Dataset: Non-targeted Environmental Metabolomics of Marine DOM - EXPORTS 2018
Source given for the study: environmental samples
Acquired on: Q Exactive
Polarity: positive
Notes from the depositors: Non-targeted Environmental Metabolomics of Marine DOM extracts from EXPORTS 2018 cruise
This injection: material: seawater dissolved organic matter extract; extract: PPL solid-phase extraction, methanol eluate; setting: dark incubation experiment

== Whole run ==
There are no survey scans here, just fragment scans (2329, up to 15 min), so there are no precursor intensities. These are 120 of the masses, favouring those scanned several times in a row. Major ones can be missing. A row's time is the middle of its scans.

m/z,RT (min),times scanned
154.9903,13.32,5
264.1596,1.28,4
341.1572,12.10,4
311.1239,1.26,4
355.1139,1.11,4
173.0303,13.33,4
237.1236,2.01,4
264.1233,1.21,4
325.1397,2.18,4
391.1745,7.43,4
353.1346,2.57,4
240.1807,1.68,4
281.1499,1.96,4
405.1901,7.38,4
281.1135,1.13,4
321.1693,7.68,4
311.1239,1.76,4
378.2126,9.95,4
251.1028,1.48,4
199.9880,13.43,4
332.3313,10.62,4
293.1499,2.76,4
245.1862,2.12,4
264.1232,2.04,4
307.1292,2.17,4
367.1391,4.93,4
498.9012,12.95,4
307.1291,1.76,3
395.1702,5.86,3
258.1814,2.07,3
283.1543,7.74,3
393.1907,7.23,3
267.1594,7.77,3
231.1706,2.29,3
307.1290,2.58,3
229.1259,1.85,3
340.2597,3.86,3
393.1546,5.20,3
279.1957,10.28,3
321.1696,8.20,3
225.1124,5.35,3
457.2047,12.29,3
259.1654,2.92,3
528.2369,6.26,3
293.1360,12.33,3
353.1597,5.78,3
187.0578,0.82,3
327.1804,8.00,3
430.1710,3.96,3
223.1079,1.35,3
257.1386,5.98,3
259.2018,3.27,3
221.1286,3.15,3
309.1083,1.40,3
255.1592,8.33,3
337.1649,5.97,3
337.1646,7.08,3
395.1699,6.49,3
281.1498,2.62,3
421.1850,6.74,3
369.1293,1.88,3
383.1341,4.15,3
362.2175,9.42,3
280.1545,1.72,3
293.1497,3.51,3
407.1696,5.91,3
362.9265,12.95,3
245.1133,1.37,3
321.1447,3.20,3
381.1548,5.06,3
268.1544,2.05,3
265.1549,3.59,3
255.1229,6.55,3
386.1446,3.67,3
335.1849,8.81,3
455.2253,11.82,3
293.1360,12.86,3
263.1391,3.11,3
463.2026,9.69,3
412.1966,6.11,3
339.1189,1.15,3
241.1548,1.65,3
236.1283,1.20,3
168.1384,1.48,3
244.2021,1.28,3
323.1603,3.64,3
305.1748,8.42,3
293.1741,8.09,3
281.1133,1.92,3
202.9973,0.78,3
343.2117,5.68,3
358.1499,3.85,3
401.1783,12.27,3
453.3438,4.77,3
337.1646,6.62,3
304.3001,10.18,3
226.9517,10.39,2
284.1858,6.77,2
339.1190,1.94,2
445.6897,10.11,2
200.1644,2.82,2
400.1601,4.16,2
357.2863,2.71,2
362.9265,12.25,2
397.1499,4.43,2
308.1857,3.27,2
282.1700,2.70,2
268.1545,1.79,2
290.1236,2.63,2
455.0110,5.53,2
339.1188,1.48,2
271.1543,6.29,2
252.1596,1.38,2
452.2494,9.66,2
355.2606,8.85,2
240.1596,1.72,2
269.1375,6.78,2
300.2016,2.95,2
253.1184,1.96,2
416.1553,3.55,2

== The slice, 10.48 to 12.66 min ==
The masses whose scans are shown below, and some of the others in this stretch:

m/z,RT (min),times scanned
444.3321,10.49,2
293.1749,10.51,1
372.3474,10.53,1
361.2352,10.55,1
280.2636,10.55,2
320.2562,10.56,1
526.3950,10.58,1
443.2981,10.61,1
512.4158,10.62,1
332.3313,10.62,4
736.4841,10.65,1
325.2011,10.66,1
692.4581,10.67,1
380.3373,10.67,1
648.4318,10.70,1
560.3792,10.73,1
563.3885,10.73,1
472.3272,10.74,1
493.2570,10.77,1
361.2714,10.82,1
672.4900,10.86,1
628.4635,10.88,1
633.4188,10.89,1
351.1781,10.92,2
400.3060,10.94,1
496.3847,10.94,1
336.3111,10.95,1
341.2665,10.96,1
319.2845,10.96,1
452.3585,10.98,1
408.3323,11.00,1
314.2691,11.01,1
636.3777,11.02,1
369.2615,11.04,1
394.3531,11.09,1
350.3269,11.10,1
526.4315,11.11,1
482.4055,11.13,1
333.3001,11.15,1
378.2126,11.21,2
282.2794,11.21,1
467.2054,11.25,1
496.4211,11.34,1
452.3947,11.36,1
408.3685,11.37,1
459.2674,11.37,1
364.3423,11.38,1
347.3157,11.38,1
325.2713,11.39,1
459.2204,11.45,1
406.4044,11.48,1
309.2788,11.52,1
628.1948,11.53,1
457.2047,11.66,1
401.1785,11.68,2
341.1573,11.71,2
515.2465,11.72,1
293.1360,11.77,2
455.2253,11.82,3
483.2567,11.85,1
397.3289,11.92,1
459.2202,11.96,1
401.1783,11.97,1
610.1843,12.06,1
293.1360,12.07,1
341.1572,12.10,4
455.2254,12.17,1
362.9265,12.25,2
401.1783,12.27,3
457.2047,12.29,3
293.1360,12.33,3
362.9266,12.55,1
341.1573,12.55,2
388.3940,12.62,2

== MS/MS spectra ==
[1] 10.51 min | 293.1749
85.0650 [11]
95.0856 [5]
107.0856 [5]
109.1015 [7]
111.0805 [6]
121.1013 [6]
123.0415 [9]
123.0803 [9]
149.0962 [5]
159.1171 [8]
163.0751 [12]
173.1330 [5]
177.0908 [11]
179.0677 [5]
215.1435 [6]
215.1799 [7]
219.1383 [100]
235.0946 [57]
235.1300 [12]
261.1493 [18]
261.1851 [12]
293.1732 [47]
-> Composition C17H25O4+; not identified further. (p = 1.00).
Fragment ions:
293.1732 = precursor
261.1493 = C16H21O3+ loss of CH4O
219.1383 = C14H19O2+ loss of C3H6O2
215.1799 = C16H23+ loss of CH2O4
215.1435 = C15H19O+ loss of C2H6O3
177.0908 = C11H13O2+
173.1330 = C13H17+
163.0751 = C10H11O2+
159.1171 = C12H15+
149.0962 = C10H13O+
121.1013 = C9H13+
111.0805 = C7H11O+
109.1015 = C8H13+
107.0856 = C8H11+
95.0856 = C7H11+
85.0650 = C5H9O+

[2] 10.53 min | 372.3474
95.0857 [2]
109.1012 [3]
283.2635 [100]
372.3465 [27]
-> Tentatively 2-hexadecanoyloxyethyl-(2-hydroxyethyl)-dimethylazanium, CCCCCCCCCCCCCCCC(=O)OCC[N+](C)(C)CCO or a related isomer (C22H46NO3, [M]+). (p = 0.68).
Fragment ions:
372.3465 = precursor
283.2635 = C18H35O2+ loss of C4H11NO

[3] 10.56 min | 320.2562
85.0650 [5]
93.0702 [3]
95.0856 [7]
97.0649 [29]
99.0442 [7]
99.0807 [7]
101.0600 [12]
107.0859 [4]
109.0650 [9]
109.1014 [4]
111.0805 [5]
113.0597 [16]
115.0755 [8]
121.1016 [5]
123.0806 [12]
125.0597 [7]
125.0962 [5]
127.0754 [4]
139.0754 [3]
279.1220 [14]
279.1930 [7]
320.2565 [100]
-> Composition C18H35NNaO2+; not identified further. (p = 0.97). Likely class: Fatty Acyls. This ion alone may not settle the call.
Fragment ions:
320.2565 = precursor
139.0754 = C8H11O2+
127.0754 = C7H11O2+
125.0962 = C8H13O+
125.0597 = C7H9O2+
121.1016 = C9H13+
115.0755 = C6H11O2+
113.0597 = C6H9O2+
111.0805 = C7H11O+
109.1014 = C8H13+
109.0650 = C7H9O+
107.0859 = C8H11+
101.0600 = C5H9O2+
99.0807 = C6H11O+
99.0442 = C5H7O2+
97.0649 = C6H9O+
95.0856 = C7H11+
93.0702 = C7H9+
85.0650 = C5H9O+

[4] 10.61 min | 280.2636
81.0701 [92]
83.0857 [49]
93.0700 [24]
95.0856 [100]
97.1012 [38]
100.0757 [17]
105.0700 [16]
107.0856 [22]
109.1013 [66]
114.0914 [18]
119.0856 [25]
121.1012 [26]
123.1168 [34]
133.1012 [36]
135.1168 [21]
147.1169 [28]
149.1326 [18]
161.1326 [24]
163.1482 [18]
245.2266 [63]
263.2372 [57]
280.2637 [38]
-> Composition C18H34NO+; not identified further. (p = 0.99).
Fragment ions:
280.2637 = precursor
263.2372 = C18H31O+ loss of NH3
245.2266 = C18H29+ loss of H2O + NH3
163.1482 = C12H19+
149.1326 = C11H17+
147.1169 = C11H15+
135.1168 = C10H15+
133.1012 = C10H13+
123.1168 = C9H15+
121.1012 = C9H13+
119.0856 = C9H11+
114.0914 = C6H12NO+
109.1013 = C8H13+
107.0856 = C8H11+
105.0700 = C8H9+
100.0757 = C5H10NO+
97.1012 = C7H13+
95.0856 = C7H11+
93.0700 = C7H9+
83.0857 = C6H11+
81.0701 = C6H9+

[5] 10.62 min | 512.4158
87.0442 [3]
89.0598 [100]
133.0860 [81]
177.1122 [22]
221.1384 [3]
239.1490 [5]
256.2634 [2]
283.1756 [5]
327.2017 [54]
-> Likely formula C26H54O8 ([M+NH4]+, ion C26H58NO8+). (p = 0.96).
Fragment ions:
327.2017 = C14H31O8+
283.1756 = C12H27O7+
239.1490 = C10H23O6+
177.1122 = C8H17O4+
133.0860 = C6H13O3+
89.0598 = C4H9O2+

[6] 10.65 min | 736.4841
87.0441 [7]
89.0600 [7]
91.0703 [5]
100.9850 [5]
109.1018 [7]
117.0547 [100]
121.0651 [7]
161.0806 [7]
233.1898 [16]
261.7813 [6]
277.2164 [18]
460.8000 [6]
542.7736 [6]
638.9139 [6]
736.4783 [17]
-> Likely formula C37H66O13 ([M+NH4]+, ion C37H70NO13+). (p = 0.95).
Fragment ions:
736.4783 = precursor
277.2164 = C18H29O2+
233.1898 = C16H25O+
161.0806 = C7H13O4+
121.0651 = C8H9O+
117.0547 = C5H9O3+
109.1018 = C8H13+
89.0600 = C4H9O2+
87.0441 = C4H7O2+
Possible structures for C37H66O13 [M+NH4]+ (probability):
0.21 CCCCCCCCc1ccc(OCCOCCOCCOCCOCCOCCOCCOCCOCCOCCOCC(=O)OC)cc1
0.07 COC(=O)COCCOCCOCCOCCOCCOCCOCCOCCOCCOCCOc1ccc(C(C)(C)CC(C)(C)C)cc1 (in silico)
0.72 something else

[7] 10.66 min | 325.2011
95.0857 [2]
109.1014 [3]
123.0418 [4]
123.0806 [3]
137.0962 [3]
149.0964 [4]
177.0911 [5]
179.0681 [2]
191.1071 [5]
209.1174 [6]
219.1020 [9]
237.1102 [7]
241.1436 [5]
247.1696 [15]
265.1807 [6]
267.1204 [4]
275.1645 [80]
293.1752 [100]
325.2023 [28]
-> Best ion formula, uncertain: C18H29O5+. This spectrum alone may not be enough to confirm it. (p = 0.71).
Fragment ions:
325.2023 = precursor
293.1752 = C17H25O4+ loss of CH4O
275.1645 = C17H23O3+
265.1807 = C16H25O3+ loss of C2H4O2
247.1696 = C16H23O2+ loss of C2H6O3
241.1436 = C13H21O4+ loss of C5H8O
209.1174 = C12H17O3+
191.1071 = C12H15O2+
177.0911 = C11H13O2+

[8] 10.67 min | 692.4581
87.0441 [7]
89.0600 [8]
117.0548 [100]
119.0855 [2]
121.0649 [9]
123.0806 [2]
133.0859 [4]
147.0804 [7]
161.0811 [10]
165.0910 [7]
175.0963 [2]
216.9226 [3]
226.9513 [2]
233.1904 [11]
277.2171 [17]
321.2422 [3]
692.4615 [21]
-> Likely formula C35H62O12 ([M+NH4]+, ion C35H66NO12+). (p = 0.97).
Fragment ions:
692.4615 = precursor
277.2171 = C18H29O2+
233.1904 = C16H25O+
165.0910 = C10H13O2+
161.0811 = C7H13O4+
147.0804 = C10H11O+
121.0649 = C8H9O+
117.0548 = C5H9O3+
89.0600 = C4H9O2+
87.0441 = C4H7O2+
Possible structures for C35H62O12 [M+NH4]+ (probability):
0.20 COC(=O)COCCOCCOCCOCCOCCOCCOCCOCCOCCOc1ccc(C(C)(C)CC(C)(C)C)cc1 (in silico)
0.06 CCCCCCCCc1ccc(OCCOCCOCCOCCOCCOCCOCCOCCOCCOCC(=O)OC)cc1
0.74 something else

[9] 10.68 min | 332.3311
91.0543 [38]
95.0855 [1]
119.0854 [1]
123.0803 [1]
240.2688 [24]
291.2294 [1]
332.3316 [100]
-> Composition C23H42N+; not identified further. (p = 1.00). Likely class: Benzene and substituted derivatives.
Fragment ions:
332.3316 = precursor
240.2688 = C16H34N+ loss of C7H8
91.0543 = C7H7+

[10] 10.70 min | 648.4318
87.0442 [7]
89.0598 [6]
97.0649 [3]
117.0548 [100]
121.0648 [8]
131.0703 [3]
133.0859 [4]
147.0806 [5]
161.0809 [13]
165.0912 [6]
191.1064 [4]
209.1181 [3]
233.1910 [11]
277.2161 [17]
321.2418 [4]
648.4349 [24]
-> Likely formula C33H58O11 ([M+NH4]+, ion C33H62NO11+). (p = 0.98).
Fragment ions:
648.4349 = precursor
321.2418 = C20H33O3+
277.2161 = C18H29O2+
233.1910 = C16H25O+
165.0912 = C10H13O2+
161.0809 = C7H13O4+
147.0806 = C10H11O+
121.0648 = C8H9O+
117.0548 = C5H9O3+
89.0598 = C4H9O2+
87.0442 = C4H7O2+
Possible structures for C33H58O11 [M+NH4]+ (probability):
0.17 CCCCCCCCc1ccc(OCCOCCOCCOCCOCCOCCOCCOCCOCC(=O)OC)cc1
0.06 CCCCCCCCc1ccc(OCCOCCOCCOCCOCCOCCOCCOCCOCCC(=O)O)cc1
0.77 something else

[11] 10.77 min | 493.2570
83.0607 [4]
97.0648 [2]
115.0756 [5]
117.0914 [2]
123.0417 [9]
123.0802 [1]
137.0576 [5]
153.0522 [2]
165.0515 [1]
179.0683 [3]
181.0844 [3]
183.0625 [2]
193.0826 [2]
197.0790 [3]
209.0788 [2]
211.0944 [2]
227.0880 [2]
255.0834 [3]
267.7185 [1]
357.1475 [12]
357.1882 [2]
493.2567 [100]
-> Composition C25H42KO7+; not identified further. This ion alone may not settle the call.

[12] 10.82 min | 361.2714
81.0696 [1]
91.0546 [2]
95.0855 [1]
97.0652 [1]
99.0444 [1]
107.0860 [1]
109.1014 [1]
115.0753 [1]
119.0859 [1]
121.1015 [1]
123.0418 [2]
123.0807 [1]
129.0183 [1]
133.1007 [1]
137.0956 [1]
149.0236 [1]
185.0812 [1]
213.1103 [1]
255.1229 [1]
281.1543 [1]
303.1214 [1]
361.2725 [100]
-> Likely formula C21H38O3 ([M+Na]+, ion C21H38NaO3+). This ion alone may not settle the call. (p = 0.90).
Fragment ions:
361.2725 = precursor
137.0956 = C9H13O+
133.1007 = C10H13+
123.0418 = C5H8NaO2+
121.1015 = C9H13+
119.0859 = C9H11+
115.0753 = C6H11O2+
109.1014 = C8H13+
107.0860 = C8H11+
99.0444 = C5H7O2+
97.0652 = C6H9O+
95.0855 = C7H11+
91.0546 = C7H7+
81.0696 = C6H9+

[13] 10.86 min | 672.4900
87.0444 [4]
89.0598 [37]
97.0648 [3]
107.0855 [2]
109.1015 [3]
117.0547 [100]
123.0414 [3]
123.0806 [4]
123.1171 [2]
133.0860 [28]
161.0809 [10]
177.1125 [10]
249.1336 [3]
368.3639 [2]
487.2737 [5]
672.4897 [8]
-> Tentatively CCCCCCCCCCCCOCCOCCOCCOCCOCCOCCOCCOCCOCCOCC(=O)OC or a related isomer (C33H66O12, [M+NH4]+). (p = 0.67). Likely class: Carboxylic acids and derivatives.
Fragment ions:
672.4897 = precursor
487.2737 = C21H43O12+
177.1125 = C8H17O4+
161.0809 = C7H13O4+
133.0860 = C6H13O3+
117.0547 = C5H9O3+
89.0598 = C4H9O2+
87.0444 = C4H7O2+

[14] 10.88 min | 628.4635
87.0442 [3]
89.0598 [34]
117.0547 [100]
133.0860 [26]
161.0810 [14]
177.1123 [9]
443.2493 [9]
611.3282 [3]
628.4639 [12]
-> Tentatively CCCCCCCCCCCCOCCOCCOCCOCCOCCOCCOCCOCCOCC(=O)OC or a related isomer (C31H62O11, [M+NH4]+). (p = 0.66). Likely class: Carboxylic acids and derivatives.
Fragment ions:
628.4639 = precursor
443.2493 = C19H39O11+
177.1123 = C8H17O4+
161.0810 = C7H13O4+
133.0860 = C6H13O3+
117.0547 = C5H9O3+
89.0598 = C4H9O2+

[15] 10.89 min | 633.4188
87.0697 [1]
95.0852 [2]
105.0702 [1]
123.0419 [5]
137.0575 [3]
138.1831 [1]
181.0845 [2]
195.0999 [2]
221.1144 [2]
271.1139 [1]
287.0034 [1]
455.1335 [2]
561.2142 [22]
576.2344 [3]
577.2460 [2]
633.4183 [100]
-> Comes out with scan 14, and the two masses fit one molecule, C31H62O11, as [M+NH4]+ there and [M+Na]+ here. That would make the ion C31H62NaO11+.

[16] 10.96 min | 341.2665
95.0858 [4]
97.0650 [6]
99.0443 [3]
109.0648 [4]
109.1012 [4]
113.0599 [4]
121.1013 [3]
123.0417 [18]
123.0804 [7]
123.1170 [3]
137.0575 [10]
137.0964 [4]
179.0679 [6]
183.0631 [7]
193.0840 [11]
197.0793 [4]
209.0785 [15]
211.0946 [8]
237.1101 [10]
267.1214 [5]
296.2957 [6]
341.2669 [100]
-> Likely formula C18H38O4 ([M+Na]+, ion C18H38NaO4+). This ion alone may not settle the call. (p = 0.92).
Fragment ions:
341.2669 = precursor
137.0964 = C9H13O+
123.1170 = C9H15+
121.1013 = C9H13+
113.0599 = C6H9O2+
109.1012 = C8H13+
109.0648 = C7H9O+
99.0443 = C5H7O2+
97.0650 = C6H9O+
95.0858 = C7H11+

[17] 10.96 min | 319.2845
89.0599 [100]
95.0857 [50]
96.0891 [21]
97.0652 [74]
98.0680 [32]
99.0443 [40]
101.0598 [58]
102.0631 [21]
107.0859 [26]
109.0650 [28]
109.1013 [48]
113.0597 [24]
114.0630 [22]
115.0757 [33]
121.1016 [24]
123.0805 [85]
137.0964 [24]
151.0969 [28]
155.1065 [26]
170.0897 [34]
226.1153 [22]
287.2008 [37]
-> Comes out with scan 16, and the two masses fit one molecule, C18H38O4, as [M+Na]+ there and [M+H]+ here. Tentatively Triethylene Glycol Monododecyl Ether, CCCCCCCCCCCCOCCOCCOCCO or a related isomer (C18H38O4, [M+H]+). (p = 0.53).
Fragment ions:
155.1065 = C9H15O2+
151.0969 = C6H15O4+
137.0964 = C9H13O+
121.1016 = C9H13+
115.0757 = C6H11O2+
113.0597 = C6H9O2+
109.1013 = C8H13+
109.0650 = C7H9O+
107.0859 = C8H11+
101.0598 = C5H9O2+
99.0443 = C5H7O2+
97.0652 = C6H9O+
95.0857 = C7H11+

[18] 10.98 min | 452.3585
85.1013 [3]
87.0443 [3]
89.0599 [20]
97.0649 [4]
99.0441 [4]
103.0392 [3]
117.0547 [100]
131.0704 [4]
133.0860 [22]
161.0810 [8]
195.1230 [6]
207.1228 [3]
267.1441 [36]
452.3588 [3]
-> Likely formula C23H46O7 ([M+NH4]+, ion C23H50NO7+). (p = 0.96).
Fragment ions:
452.3588 = precursor
267.1441 = C11H23O7+
195.1230 = C8H19O5+
161.0810 = C7H13O4+
133.0860 = C6H13O3+
117.0547 = C5H9O3+
89.0599 = C4H9O2+
Possible structures for C23H46O7 [M+NH4]+ (probability):
0.18 CCCCCCCCCCCCOCCOCCOCCOCCOCC(=O)OC
0.82 something else

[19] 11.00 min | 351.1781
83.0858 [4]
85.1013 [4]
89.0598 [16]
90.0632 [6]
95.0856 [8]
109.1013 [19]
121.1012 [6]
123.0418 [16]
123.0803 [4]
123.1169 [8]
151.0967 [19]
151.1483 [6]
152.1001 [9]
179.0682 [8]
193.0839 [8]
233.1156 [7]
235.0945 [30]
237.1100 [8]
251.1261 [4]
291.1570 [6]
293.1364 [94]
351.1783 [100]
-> Likely formula C17H28O6 ([M+Na]+, ion C17H28NaO6+). (p = 0.90).
Fragment ions:
351.1783 = precursor
293.1364 = C14H22NaO5+ loss of C3H6O
291.1570 = C15H24NaO4+ loss of C2H4O2
251.1261 = C12H20NaO4+
237.1100 = C11H18NaO4+
235.0945 = C11H16NaO4+
233.1156 = C12H18NaO3+
193.0839 = C9H14NaO3+
179.0682 = C8H12NaO3+
151.1483 = C11H19+
151.0967 = C6H15O4+
123.1169 = C9H15+
123.0418 = C5H8NaO2+
121.1012 = C9H13+
109.1013 = C8H13+
95.0856 = C7H11+
89.0598 = C4H9O2+
85.1013 = C6H13+
83.0858 = C6H11+

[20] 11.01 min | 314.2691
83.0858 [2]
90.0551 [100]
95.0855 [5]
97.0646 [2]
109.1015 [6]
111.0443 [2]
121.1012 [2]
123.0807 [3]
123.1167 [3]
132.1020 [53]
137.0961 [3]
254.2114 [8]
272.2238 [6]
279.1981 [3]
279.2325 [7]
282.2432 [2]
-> Likely formula C18H35NO3 ([M+H]+, ion C18H36NO3+). (p = 0.93). Likely class: Carboxylic acids and derivatives.
Fragment ions:
279.2325 = C18H31O2+ loss of H2O + NH3
254.2114 = C15H28NO2+ loss of C3H8O
132.1020 = C6H14NO2+
109.1015 = C8H13+
95.0855 = C7H11+
90.0551 = C3H8NO2+

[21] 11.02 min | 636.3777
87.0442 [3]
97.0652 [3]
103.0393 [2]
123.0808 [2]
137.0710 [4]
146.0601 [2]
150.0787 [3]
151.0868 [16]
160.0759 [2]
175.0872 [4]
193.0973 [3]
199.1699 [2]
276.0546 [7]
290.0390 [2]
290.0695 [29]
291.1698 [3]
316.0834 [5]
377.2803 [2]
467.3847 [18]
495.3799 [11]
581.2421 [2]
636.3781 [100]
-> Small ions: 151.0868 C8H11N2O+, 137.0710 C7H9N2O+, 103.0393 C4H7O3+, 97.0652 C6H9O+, 87.0442 C4H7O2+.

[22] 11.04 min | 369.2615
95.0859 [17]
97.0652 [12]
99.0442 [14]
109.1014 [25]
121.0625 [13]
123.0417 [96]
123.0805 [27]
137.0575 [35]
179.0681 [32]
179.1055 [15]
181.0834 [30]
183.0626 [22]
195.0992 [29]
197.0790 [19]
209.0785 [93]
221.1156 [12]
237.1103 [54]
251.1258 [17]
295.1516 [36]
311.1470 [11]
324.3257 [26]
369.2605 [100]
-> Likely formula C19H38O5 ([M+Na]+, ion C19H38NaO5+). This ion alone may not settle the call. (p = 0.87).
Fragment ions:
369.2605 = precursor
197.0790 = C8H14NaO4+
195.0992 = C9H16NaO3+
183.0626 = C7H12NaO4+
181.0834 = C8H14NaO3+
137.0575 = C6H10NaO2+
123.0417 = C5H8NaO2+
121.0625 = C6H10NaO+
109.1014 = C8H13+
99.0442 = C5H7O2+
97.0652 = C6H9O+
95.0859 = C7H11+

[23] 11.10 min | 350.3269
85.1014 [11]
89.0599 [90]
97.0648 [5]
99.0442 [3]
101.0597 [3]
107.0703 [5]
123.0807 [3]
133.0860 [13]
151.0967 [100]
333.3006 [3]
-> Likely formula C19H40O4 ([M+NH4]+, ion C19H44NO4+). (p = 0.93). Likely class: Organooxygen compounds.
Fragment ions:
151.0967 = C6H15O4+
107.0703 = C4H11O3+
97.0648 = C6H9O+
85.1014 = C6H13+
Possible structures for C19H40O4 [M+NH4]+ (probability):
0.50 2-[2-(2-tridecoxyethoxy)ethoxy]ethanol, CCCCCCCCCCCCCOCCOCCOCCO
0.09 2-[2-(2-tridecan-2-yloxyethoxy)ethoxy]ethanol, CCCCCCCCCCCC(C)OCCOCCOCCO
0.41 something else

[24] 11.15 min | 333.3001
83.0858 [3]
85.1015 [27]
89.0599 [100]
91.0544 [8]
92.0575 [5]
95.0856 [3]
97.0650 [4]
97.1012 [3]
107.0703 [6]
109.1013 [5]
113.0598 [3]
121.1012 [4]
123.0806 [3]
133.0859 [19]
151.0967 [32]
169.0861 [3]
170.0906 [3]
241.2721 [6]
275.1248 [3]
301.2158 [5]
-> Appears at about the same time as scan 23, and together they fit one molecule, C19H40O4, as [M+NH4]+ there and [M+H]+ here. Tentatively 2-[2-(2-tridecoxyethoxy)ethoxy]ethanol, CCCCCCCCCCCCCOCCOCCOCCO or a related isomer (C19H40O4, [M+H]+). (p = 0.60).
Fragment ions:
151.0967 = C6H15O4+
121.1012 = C9H13+
109.1013 = C8H13+
107.0703 = C4H11O3+
97.0650 = C6H9O+
91.0544 = C7H7+
85.1015 = C6H13+

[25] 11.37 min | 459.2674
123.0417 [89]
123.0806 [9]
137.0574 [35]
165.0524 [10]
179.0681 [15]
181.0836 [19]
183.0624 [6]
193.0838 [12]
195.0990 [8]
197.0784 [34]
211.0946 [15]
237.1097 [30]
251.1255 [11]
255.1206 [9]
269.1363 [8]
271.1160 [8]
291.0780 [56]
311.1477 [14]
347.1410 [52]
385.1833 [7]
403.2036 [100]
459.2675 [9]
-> Precursor loses C4H8 to 403.2036.

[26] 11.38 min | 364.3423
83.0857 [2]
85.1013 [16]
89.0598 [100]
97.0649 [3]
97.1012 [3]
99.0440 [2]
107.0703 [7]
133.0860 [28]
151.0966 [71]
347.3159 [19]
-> Tentatively 2-[2-(2-tetradecoxyethoxy)ethoxy]ethanol, CCCCCCCCCCCCCCOCCOCCOCCO or a related isomer (C20H42O4, [M+NH4]+). (p = 0.61). Likely class: Organooxygen compounds.
Fragment ions:
347.3159 = C20H43O4+ loss of NH3
151.0966 = C6H15O4+
107.0703 = C4H11O3+
85.1013 = C6H13+

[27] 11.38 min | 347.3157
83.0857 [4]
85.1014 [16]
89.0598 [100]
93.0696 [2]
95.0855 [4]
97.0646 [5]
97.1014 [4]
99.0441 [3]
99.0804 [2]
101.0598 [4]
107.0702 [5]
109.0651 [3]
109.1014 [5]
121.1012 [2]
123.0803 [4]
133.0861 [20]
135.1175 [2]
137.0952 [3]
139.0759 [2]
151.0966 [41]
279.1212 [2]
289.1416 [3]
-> Comes out with scan 26, and the two masses fit one molecule, C20H42O4, as [M+NH4]+ there and [M+H]+ here. The ion is then C20H43O4+.
Fragment ions:
151.0966 = C6H15O4+
109.1014 = C8H13+
107.0702 = C4H11O3+
97.1014 = C7H13+
97.0646 = C6H9O+
95.0855 = C7H11+
85.1014 = C6H13+

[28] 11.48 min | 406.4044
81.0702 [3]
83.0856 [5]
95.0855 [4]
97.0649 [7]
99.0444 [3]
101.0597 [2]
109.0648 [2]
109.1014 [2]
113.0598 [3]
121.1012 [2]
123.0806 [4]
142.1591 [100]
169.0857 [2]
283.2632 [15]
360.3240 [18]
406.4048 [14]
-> Composition C27H52NO+; not identified further. (p = 1.00).
Fragment ions:
406.4048 = precursor
142.1591 = C9H20N+
97.0649 = C6H9O+
83.0856 = C6H11+

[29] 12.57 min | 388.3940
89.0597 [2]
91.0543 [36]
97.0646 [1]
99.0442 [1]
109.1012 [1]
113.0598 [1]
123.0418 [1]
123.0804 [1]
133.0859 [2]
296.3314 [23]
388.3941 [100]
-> [M]+ of C27H50N: N-Benzyldimethylstearyl ammonium, CCCCCCCCCCCCCCCCCC[N+](C)(C)Cc1ccccc1, or an isomer much like it. (p = 0.98). Likely class: Benzene and substituted derivatives.
Fragment ions:
388.3941 = precursor
296.3314 = C20H42N+ loss of C7H8
91.0543 = C7H7+

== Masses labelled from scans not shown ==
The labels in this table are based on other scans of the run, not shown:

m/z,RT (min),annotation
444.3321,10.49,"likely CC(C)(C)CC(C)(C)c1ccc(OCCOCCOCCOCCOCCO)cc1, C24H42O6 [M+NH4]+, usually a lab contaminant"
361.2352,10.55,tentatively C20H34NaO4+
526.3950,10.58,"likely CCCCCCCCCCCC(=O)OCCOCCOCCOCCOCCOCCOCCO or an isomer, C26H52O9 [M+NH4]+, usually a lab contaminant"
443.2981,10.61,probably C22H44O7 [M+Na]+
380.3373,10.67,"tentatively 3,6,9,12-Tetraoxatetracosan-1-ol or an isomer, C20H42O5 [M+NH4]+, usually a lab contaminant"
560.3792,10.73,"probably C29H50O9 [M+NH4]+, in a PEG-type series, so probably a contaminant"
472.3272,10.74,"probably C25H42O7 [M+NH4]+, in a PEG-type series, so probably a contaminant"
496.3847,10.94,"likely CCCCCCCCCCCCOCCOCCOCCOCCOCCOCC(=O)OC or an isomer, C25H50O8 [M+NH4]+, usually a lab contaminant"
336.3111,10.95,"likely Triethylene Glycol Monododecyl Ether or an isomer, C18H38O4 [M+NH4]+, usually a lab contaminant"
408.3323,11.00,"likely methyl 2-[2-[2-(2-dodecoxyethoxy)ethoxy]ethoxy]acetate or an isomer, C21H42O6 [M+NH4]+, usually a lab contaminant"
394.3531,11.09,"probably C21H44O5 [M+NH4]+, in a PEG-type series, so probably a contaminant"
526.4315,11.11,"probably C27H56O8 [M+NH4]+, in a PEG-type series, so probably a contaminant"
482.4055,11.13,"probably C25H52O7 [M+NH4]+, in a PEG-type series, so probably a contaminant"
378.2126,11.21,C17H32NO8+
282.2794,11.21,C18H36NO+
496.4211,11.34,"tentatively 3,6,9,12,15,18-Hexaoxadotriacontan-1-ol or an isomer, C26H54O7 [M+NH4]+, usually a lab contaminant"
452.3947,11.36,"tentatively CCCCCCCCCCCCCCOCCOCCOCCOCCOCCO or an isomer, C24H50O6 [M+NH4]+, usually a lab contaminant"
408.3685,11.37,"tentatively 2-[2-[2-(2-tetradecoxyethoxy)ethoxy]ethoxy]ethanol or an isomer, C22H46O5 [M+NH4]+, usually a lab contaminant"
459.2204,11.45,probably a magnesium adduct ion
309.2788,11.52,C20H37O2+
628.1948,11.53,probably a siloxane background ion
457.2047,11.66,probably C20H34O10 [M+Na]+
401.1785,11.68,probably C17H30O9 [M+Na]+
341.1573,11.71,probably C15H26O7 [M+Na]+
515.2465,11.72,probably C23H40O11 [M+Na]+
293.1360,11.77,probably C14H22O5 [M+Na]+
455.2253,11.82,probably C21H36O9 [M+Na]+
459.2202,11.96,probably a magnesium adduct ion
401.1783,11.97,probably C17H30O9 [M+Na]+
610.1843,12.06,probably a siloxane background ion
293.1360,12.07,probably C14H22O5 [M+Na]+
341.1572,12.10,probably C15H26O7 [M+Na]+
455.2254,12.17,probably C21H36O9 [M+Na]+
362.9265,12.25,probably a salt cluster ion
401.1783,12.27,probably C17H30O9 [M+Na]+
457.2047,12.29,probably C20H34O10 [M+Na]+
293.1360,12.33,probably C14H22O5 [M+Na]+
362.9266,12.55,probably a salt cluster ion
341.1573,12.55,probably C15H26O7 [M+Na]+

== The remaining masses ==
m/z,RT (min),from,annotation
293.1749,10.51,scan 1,C17H25O4+
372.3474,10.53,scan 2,"tentatively 2-hexadecanoyloxyethyl-(2-hydroxyethyl)-dimethylazanium or an isomer, C22H46NO3 [M]+"
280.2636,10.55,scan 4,C18H34NO+
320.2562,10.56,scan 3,probably C18H35NNaO2+
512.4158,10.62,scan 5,"probably C26H54O8 [M+NH4]+, in a PEG-type series, so probably a contaminant"
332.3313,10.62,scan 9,C23H42N+
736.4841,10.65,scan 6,"probably C37H66O13 [M+NH4]+, in a PEG-type series, so probably a contaminant"
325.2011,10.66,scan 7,tentatively C18H29O5+
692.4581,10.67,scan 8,"probably C35H62O12 [M+NH4]+, in a PEG-type series, so probably a contaminant"
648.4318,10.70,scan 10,"probably C33H58O11 [M+NH4]+, in a PEG-type series, so probably a contaminant"
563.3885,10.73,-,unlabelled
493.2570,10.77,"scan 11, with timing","probably [M+K]+ of the molecule that gives 472.3272 (C25H42O7), in a PEG-type series, so probably a contaminant"
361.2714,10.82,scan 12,probably C21H38O3 [M+Na]+
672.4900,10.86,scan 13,"tentatively CCCCCCCCCCCCOCCOCCOCCOCCOCCOCCOCCOCCOCCOCC(=O)OC or an isomer, C33H66O12 [M+NH4]+, usually a lab contaminant"
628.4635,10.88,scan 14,"tentatively CCCCCCCCCCCCOCCOCCOCCOCCOCCOCCOCCOCCOCC(=O)OC or an isomer, C31H62O11 [M+NH4]+, usually a lab contaminant"
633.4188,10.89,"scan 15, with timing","probably [M+Na]+ of the molecule that gives 628.4635 (C31H62O11), usually a lab contaminant"
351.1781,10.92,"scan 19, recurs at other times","probably C17H28O6 [M+Na]+ (perhaps background, or a peak's tail)"
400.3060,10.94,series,"probably a PEG-type polymer or detergent, one of a series 44.026 Da apart in neutral mass"
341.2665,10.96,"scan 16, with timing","probably [M+Na]+ of the molecule that gives 336.3111 (likely Triethylene Glycol Monododecyl Ether or an isomer), usually a lab contaminant"
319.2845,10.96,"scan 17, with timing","probably [M+H]+ of the molecule that gives 336.3111 (likely Triethylene Glycol Monododecyl Ether or an isomer), usually a lab contaminant"
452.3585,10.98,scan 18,"probably C23H46O7 [M+NH4]+, in a PEG-type series, so probably a contaminant"
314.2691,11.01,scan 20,probably C18H35NO3 [M+H]+
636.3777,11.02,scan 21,unlabelled
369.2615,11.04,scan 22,probably C19H38O5 [M+Na]+
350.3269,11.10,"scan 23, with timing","probably [M+NH4]+ of the molecule that gives 333.3001 (tentatively 2-[2-(2-tridecoxyethoxy)ethoxy]ethanol or an isomer), usually a lab contaminant"
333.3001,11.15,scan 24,"tentatively 2-[2-(2-tridecoxyethoxy)ethoxy]ethanol or an isomer, C19H40O4 [M+H]+, usually a lab contaminant"
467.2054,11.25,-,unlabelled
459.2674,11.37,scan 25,unlabelled
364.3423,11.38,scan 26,"tentatively 2-[2-(2-tetradecoxyethoxy)ethoxy]ethanol or an isomer, C20H42O4 [M+NH4]+, usually a lab contaminant"
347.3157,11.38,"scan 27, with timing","probably [M+H]+ of the molecule that gives 364.3423 (tentatively 2-[2-(2-tetradecoxyethoxy)ethoxy]ethanol or an isomer), usually a lab contaminant"
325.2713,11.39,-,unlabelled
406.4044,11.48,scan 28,C27H52NO+
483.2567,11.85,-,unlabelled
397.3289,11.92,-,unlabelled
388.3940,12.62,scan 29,"N-Benzyldimethylstearyl ammonium or an isomer, C27H50N [M]+, usually a lab contaminant"

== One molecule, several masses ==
- At 10.74 min, 2 masses probably come from one molecule, C25H42O7, in a PEG-type series, so probably a contaminant: 472.3272 [M+NH4]+ and 493.2570 [M+K]+.
- At 10.88 min, 2 masses probably come from one molecule, tentatively CCCCCCCCCCCCOCCOCCOCCOCCOCCOCCOCCOCCOCC(=O)OC or an isomer (C31H62O11), usually a lab contaminant: 628.4635 [M+NH4]+ and 633.4188 [M+Na]+.
- At 10.95 min, 3 masses probably come from one molecule, likely Triethylene Glycol Monododecyl Ether or an isomer (C18H38O4), usually a lab contaminant: 336.3111 [M+NH4]+, 319.2845 [M+H]+ and 341.2665 [M+Na]+.
- At 11.15 min, 2 masses probably come from one molecule, tentatively 2-[2-(2-tridecoxyethoxy)ethoxy]ethanol or an isomer (C19H40O4), usually a lab contaminant: 333.3001 [M+H]+ and 350.3269 [M+NH4]+.
- At 11.38 min, 2 masses probably come from one molecule, tentatively 2-[2-(2-tetradecoxyethoxy)ethoxy]ethanol or an isomer (C20H42O4), usually a lab contaminant: 364.3423 [M+NH4]+ and 347.3157 [M+H]+.